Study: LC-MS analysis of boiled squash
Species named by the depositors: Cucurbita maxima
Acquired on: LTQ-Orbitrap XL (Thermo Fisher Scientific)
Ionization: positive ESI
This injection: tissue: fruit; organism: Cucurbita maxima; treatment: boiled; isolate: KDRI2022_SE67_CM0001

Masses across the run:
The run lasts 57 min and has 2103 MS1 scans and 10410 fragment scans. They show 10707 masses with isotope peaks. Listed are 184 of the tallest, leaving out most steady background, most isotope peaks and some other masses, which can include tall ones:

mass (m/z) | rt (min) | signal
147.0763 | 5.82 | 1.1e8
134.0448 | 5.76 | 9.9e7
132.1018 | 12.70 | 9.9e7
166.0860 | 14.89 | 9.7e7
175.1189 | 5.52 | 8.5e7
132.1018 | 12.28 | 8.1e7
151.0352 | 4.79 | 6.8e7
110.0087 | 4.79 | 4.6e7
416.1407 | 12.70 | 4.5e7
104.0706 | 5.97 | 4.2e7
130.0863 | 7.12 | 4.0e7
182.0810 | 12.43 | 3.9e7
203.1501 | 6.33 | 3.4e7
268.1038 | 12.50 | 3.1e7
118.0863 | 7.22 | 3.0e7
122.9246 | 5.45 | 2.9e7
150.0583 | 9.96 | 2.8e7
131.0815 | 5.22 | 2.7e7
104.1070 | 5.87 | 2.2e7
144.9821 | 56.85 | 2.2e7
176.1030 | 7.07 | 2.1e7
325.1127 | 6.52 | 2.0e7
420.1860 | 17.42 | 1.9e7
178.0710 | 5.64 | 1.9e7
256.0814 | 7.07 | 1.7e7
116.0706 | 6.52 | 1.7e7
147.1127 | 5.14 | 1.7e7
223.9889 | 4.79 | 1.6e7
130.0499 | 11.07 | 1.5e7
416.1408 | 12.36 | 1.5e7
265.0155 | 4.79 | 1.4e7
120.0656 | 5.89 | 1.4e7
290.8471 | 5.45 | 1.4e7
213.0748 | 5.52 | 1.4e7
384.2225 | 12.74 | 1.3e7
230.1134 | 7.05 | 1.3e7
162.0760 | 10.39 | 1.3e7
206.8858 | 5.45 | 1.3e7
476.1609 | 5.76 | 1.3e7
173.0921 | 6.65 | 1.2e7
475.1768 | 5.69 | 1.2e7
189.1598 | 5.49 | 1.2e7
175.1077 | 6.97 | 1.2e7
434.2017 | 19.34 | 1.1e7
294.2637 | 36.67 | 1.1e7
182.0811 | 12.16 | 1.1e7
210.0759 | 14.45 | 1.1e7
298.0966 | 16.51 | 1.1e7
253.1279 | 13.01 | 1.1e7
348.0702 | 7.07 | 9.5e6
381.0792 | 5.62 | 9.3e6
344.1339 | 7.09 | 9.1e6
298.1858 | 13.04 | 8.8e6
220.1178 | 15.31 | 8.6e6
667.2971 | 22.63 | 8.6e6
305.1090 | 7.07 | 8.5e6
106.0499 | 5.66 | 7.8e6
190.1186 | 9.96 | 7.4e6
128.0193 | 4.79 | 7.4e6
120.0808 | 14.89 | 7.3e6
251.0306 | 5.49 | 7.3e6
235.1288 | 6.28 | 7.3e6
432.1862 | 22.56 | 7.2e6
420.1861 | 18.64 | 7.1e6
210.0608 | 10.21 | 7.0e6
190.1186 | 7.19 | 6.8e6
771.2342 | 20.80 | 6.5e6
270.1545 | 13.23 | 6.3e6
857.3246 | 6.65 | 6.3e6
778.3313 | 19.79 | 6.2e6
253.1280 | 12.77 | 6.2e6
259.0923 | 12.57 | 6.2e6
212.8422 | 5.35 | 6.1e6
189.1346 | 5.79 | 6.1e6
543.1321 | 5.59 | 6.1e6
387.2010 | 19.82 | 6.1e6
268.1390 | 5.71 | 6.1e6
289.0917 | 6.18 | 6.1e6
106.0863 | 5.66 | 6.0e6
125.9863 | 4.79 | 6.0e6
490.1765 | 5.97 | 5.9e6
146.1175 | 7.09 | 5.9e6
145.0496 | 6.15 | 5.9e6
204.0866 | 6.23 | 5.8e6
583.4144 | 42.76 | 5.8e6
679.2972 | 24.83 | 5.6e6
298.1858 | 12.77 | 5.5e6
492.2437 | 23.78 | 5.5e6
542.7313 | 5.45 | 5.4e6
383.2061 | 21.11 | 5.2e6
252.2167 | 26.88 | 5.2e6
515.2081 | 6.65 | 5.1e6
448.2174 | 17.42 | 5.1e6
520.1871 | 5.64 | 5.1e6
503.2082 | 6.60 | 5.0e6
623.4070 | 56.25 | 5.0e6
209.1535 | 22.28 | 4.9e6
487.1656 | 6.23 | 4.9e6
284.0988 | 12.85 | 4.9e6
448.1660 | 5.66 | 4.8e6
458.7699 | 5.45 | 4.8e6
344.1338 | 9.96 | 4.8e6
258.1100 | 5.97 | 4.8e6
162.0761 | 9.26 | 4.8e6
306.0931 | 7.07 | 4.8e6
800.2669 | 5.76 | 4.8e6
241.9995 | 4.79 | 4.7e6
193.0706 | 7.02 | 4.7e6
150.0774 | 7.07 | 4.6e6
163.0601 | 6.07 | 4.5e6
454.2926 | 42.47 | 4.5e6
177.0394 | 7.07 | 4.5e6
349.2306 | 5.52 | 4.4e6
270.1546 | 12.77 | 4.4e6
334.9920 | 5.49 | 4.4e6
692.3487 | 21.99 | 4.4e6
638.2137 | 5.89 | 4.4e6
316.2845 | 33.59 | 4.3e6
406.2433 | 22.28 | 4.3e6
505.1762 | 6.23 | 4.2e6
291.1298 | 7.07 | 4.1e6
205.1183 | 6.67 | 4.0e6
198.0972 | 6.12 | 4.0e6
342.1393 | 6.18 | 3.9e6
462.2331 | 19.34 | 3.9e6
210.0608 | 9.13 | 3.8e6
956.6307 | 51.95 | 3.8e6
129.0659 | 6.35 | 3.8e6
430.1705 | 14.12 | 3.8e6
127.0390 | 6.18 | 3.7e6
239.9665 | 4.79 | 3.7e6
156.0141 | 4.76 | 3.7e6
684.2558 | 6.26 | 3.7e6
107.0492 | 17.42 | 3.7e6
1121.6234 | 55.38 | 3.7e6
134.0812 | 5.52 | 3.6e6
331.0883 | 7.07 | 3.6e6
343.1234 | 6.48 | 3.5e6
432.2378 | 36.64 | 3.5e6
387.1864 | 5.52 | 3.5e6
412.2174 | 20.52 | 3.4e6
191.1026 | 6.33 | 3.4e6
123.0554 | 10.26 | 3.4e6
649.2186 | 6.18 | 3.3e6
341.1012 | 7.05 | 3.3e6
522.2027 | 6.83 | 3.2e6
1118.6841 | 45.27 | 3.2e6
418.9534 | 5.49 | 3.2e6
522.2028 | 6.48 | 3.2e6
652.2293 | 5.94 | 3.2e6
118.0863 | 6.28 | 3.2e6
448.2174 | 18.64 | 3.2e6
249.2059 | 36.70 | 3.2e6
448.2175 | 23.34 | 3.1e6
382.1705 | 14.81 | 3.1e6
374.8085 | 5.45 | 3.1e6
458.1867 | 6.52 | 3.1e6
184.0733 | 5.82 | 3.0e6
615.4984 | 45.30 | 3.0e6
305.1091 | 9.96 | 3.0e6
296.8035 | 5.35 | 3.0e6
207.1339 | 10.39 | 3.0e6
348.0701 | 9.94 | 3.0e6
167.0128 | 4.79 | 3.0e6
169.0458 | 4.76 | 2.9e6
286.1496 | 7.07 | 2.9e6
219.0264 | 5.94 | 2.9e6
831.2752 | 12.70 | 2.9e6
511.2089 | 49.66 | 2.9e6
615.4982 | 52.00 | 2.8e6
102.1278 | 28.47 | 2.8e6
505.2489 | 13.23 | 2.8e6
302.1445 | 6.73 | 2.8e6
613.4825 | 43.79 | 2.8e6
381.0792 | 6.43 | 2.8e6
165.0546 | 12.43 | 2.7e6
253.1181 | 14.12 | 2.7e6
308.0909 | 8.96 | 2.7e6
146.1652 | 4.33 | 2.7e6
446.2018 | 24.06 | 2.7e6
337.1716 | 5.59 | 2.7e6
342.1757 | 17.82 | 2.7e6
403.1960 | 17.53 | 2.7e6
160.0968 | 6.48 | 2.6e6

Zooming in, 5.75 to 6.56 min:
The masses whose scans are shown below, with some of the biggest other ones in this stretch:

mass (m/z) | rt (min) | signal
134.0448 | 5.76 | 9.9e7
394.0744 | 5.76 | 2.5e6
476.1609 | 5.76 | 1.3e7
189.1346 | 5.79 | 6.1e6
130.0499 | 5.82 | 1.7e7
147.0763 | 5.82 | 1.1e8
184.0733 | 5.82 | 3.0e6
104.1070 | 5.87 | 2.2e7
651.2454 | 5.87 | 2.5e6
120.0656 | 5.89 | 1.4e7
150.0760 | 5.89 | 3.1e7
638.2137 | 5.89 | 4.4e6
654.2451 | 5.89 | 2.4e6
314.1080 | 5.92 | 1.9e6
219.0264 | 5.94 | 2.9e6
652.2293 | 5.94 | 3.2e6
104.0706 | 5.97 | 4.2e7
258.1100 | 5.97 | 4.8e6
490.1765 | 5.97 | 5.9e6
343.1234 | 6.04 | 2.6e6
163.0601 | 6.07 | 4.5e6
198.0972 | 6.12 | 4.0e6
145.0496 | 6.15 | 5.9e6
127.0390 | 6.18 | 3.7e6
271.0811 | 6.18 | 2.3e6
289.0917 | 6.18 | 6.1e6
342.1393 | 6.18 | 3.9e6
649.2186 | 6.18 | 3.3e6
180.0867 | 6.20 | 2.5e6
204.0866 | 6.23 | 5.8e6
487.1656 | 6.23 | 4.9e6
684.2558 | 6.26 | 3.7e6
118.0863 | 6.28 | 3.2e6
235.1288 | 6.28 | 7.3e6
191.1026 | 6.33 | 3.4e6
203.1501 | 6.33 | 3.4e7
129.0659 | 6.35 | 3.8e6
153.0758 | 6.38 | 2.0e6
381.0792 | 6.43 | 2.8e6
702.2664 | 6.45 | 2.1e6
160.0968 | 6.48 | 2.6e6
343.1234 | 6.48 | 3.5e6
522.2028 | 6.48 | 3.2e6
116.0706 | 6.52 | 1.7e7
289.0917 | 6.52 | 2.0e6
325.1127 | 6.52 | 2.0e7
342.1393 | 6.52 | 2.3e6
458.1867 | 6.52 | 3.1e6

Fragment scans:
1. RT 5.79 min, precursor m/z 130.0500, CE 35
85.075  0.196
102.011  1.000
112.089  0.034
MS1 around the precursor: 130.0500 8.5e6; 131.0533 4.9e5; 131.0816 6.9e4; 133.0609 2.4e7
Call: Ion formula probably C5H8NO3+. This scan alone may not settle the call. Some main peaks are unassigned, so the spectrum may be mixed.

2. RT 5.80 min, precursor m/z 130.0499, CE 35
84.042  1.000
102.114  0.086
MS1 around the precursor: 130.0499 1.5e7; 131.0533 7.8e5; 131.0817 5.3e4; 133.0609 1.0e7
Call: Ion formula probably C5H8NO3+.

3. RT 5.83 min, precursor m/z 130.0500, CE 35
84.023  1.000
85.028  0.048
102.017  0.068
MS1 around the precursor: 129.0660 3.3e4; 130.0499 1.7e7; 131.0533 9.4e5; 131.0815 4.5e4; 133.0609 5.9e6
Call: Ion formula probably C5H8NO3+. This scan alone may not settle the call. Some main peaks are unassigned, so the spectrum may be mixed.

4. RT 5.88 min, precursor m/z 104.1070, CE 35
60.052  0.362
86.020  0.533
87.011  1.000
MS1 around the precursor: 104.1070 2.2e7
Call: Ion formula probably C5H14NO+. This scan alone may not settle the call. Some main peaks are unassigned, so the spectrum may be mixed.

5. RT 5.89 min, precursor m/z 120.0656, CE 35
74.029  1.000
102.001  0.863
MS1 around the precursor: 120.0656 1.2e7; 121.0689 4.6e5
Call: Ion formula probably C4H10NO3+. This scan alone may not settle the call. Some main peaks are unassigned, so the spectrum may be mixed.

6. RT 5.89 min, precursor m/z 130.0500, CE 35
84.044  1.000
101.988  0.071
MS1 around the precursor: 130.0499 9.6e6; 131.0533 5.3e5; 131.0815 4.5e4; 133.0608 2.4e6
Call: Composition C5H8NO3+; not identified further.
Structure candidates for C5H7NO3 [M+H]+, most likely first: Pyroglutamic acid, O=C1CCC(C(=O)O)N1: 0.26; other: 0.74
Peaks: 84.044 C4H6NO+ (CH2O2 lost)

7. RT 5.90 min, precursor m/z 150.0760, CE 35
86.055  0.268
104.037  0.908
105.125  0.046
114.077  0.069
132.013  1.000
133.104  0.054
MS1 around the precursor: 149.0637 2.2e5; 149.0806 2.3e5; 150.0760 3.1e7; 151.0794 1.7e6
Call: Composition C5H12NO4+; not identified further. This scan alone may not settle the call. Some main peaks are unassigned, so the spectrum may be mixed.

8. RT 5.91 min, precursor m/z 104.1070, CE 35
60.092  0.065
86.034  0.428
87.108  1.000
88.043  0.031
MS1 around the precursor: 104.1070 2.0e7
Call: Ion formula probably C5H14NO+. This scan alone may not settle the call. Some main peaks are unassigned, so the spectrum may be mixed.

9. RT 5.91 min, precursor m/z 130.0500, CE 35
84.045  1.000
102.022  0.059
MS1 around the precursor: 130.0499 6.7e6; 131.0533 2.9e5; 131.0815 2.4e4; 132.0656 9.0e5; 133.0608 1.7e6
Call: Composition C5H8NO3+; not identified further.
Peaks: 84.045 C4H6NO+ (CH2O2 lost)

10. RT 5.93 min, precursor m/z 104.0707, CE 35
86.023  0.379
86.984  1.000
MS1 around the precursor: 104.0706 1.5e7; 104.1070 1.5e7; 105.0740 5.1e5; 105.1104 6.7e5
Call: Composition C4H10NO2+; not identified further. This scan alone may not settle the call. Some main peaks are unassigned, so the spectrum may be mixed. The spectrum may be mixed.

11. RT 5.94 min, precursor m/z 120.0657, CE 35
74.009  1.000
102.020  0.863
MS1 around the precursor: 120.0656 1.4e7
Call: Ion formula probably C4H10NO3+. Some main peaks are unassigned, so the spectrum may be mixed.

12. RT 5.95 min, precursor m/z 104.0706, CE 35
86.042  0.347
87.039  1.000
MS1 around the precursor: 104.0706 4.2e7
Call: Ion formula probably C4H10NO2+. Some main peaks are unassigned, so the spectrum may be mixed.

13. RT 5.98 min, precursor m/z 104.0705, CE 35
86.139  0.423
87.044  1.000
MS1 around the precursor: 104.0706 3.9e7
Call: Composition C4H10NO2+; not identified further.
Peaks: 87.044 C4H7O2+ (NH3 lost)

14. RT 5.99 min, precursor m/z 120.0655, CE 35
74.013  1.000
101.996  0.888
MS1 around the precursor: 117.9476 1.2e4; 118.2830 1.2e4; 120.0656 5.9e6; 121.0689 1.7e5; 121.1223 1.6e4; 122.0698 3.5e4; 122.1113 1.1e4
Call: Ion formula probably C4H10NO3+. This scan alone may not settle the call. Some main peaks are unassigned, so the spectrum may be mixed.

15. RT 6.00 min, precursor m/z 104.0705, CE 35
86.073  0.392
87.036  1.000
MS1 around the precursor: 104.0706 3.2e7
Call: Ion formula probably C4H10NO2+. This scan alone may not settle the call. Some main peaks are unassigned, so the spectrum may be mixed.

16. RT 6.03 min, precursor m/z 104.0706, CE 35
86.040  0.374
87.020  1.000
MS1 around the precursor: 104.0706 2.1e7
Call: Ion formula probably C4H10NO2+. This scan alone may not settle the call. Some main peaks are unassigned, so the spectrum may be mixed.

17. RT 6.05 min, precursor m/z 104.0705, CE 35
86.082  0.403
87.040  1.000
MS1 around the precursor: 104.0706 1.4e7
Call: Ion formula probably C4H10NO2+. Some main peaks are unassigned, so the spectrum may be mixed.

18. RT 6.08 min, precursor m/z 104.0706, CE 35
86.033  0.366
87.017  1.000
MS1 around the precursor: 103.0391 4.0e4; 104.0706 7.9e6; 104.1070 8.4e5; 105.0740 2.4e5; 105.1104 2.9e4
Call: Ion formula probably C4H10NO2+. This scan alone may not settle the call. Some main peaks are unassigned, so the spectrum may be mixed.

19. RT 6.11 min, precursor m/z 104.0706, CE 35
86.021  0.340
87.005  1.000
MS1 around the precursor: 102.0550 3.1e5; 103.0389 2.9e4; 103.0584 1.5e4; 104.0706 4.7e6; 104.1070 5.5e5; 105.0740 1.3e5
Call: Ion formula probably C4H10NO2+. This scan alone may not settle the call. Some main peaks are unassigned, so the spectrum may be mixed.

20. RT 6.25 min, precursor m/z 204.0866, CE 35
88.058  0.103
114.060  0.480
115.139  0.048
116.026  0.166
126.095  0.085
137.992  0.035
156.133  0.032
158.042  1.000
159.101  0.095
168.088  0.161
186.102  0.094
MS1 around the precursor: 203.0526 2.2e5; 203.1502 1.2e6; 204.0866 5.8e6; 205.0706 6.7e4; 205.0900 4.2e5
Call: Ion formula probably C8H14NO5+. This scan alone may not settle the call. Some main peaks are unassigned, so the spectrum may be mixed.

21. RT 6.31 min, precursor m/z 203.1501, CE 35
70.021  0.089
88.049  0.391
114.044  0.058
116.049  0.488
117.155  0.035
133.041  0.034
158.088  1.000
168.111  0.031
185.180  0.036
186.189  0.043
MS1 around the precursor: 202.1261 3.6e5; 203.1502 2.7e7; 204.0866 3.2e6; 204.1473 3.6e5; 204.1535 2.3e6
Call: Ion formula probably C8H19N4O2+. This scan alone may not settle the call. Some main peaks are unassigned, so the spectrum may be mixed.

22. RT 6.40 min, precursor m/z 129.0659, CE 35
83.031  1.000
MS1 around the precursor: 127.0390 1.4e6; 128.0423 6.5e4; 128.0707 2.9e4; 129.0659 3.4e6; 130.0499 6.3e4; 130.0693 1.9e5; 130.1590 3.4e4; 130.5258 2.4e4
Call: Ion formula probably C5H9N2O2+. This scan alone may not settle the call. Some main peaks are unassigned, so the spectrum may be mixed.

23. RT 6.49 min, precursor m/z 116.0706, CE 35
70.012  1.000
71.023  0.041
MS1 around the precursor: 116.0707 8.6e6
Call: Ion formula probably C5H10NO2+. This scan alone may not settle the call. Some main peaks are unassigned, so the spectrum may be mixed.

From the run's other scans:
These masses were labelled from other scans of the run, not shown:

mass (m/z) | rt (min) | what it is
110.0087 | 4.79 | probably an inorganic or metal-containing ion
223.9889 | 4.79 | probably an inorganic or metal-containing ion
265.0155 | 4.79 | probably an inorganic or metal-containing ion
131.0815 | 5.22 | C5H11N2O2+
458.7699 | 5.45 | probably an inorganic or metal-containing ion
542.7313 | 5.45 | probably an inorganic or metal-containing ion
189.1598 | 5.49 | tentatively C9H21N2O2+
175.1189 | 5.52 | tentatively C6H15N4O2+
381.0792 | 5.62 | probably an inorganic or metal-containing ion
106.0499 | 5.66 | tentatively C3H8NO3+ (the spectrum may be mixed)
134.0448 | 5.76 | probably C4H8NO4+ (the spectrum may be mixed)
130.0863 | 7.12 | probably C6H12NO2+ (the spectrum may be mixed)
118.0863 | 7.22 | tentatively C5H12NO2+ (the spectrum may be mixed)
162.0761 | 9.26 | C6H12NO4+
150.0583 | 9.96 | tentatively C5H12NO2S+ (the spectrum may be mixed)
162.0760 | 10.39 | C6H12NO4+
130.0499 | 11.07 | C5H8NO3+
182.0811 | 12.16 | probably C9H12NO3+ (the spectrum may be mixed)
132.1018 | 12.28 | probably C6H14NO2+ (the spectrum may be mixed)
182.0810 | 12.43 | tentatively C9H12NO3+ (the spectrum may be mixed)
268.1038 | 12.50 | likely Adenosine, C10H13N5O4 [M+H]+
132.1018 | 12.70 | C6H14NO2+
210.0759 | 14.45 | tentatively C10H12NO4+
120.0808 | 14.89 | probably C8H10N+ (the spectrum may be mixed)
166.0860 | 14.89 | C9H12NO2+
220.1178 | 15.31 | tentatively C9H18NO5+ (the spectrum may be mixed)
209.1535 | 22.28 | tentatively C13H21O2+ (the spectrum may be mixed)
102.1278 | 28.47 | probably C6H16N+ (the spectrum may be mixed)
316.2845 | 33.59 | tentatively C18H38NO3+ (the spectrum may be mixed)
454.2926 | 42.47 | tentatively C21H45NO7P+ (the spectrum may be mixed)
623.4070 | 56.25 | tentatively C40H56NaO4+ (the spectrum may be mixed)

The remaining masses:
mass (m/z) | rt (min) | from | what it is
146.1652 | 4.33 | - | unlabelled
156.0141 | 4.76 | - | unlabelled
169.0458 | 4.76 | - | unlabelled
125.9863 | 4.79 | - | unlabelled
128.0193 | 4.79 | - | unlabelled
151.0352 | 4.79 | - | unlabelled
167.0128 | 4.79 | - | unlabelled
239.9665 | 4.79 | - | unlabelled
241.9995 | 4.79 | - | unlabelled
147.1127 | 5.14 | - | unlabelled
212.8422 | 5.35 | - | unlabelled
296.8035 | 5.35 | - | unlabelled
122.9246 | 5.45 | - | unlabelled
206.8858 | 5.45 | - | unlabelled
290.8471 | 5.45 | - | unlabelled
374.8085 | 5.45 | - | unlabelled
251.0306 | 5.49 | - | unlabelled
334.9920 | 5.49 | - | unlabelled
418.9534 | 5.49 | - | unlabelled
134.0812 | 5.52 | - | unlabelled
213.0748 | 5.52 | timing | probably [M+K]+ of the molecule that gives 175.1189 (tentatively C6H14N4O2)
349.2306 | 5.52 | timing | probably [2M+H]+ of the molecule that gives 175.1189 (tentatively C6H14N4O2)
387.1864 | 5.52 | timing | probably [2M+K]+ of the molecule that gives 175.1189 (tentatively C6H14N4O2)
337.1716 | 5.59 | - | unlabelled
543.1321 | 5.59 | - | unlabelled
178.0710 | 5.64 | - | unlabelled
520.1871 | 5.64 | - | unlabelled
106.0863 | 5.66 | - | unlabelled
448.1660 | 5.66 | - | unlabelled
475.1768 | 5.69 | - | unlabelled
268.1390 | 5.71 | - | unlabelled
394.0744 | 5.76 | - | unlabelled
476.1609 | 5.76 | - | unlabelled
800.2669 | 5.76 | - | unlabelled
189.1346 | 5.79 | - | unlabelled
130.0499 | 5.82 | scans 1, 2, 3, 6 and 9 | tentatively C5H8NO3+ (the spectrum may be mixed)
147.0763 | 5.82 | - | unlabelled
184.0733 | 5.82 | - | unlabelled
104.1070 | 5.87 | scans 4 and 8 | tentatively C5H14NO+ (the spectrum may be mixed)
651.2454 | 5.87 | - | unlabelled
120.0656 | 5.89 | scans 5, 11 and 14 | tentatively C4H10NO3+ (the spectrum may be mixed)
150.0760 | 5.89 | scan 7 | probably C5H12NO4+ (the spectrum may be mixed)
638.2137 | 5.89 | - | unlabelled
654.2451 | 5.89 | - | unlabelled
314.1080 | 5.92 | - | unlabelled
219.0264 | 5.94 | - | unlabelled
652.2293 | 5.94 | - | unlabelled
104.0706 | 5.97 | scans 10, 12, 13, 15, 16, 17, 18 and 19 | probably C4H10NO2+ (the spectrum may be mixed)
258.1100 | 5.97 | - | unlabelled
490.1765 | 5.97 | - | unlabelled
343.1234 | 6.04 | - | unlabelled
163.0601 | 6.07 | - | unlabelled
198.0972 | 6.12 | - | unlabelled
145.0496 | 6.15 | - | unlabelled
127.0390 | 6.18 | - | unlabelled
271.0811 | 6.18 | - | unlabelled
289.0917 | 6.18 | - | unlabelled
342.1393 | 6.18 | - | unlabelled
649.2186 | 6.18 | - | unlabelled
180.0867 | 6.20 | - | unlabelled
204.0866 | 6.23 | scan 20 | tentatively C8H14NO5+ (the spectrum may be mixed)
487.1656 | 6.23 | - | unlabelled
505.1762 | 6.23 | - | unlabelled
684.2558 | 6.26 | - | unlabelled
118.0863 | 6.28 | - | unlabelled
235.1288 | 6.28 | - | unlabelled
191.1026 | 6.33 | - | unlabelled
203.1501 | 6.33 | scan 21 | tentatively C8H19N4O2+ (the spectrum may be mixed)
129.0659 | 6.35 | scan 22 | tentatively C5H9N2O2+ (the spectrum may be mixed)
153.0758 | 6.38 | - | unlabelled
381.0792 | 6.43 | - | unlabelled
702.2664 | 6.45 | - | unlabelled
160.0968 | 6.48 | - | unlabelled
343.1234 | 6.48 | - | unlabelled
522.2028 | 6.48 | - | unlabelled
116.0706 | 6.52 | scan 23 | tentatively C5H10NO2+ (the spectrum may be mixed)
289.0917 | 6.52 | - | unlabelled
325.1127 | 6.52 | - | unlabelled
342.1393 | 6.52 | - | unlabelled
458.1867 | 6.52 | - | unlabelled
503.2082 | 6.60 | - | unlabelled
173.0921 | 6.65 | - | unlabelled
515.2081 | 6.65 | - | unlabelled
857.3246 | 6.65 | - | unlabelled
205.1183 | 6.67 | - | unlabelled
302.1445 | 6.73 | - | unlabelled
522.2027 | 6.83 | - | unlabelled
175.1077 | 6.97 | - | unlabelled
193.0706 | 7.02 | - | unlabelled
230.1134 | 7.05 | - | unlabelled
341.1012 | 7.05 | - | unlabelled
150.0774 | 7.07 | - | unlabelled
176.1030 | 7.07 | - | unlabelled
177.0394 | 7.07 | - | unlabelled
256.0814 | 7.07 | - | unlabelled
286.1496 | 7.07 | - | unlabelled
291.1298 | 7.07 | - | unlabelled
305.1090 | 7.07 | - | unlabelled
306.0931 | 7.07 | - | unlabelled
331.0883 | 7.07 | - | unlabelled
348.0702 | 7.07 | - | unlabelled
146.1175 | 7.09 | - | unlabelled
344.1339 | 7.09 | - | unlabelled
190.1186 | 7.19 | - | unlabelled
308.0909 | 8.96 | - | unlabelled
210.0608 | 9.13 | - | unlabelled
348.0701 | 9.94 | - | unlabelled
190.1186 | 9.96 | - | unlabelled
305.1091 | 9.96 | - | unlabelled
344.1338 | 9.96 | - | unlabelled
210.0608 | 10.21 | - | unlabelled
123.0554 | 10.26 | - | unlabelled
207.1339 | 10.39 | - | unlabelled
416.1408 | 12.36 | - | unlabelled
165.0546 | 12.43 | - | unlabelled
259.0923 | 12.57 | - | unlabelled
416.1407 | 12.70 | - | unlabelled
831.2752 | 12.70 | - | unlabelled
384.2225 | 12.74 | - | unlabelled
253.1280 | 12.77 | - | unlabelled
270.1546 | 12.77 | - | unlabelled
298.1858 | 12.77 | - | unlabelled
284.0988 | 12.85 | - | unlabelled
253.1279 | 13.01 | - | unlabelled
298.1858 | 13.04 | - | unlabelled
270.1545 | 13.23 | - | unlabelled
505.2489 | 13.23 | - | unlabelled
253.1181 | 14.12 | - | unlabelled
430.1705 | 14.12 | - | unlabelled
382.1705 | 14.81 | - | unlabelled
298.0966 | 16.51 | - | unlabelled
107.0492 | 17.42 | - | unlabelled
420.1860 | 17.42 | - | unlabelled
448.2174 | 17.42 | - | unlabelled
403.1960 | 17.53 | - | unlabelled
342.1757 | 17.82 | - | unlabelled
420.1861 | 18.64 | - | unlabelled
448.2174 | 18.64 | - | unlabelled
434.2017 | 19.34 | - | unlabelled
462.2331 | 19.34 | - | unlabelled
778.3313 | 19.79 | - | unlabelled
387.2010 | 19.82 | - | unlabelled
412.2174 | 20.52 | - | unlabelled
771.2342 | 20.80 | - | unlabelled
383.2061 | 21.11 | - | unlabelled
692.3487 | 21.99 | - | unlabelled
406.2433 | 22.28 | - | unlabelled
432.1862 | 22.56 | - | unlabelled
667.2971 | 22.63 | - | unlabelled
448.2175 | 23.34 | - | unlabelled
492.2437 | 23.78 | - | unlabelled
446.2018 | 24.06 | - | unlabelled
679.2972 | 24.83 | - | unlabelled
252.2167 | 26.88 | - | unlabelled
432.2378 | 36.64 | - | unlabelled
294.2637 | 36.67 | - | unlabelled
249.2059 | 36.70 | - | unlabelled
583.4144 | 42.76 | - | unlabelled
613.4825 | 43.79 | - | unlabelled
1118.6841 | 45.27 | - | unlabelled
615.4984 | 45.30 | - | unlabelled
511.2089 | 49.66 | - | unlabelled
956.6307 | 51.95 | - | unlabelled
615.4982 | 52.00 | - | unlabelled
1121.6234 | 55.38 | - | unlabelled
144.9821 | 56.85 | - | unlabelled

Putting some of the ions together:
- At 5.52 min, 4 masses probably come from one molecule, C6H14N4O2: 175.1189 [M+H]+, 213.0748 [M+K]+, 349.2306 [2M+H]+ and 387.1864 [2M+K]+.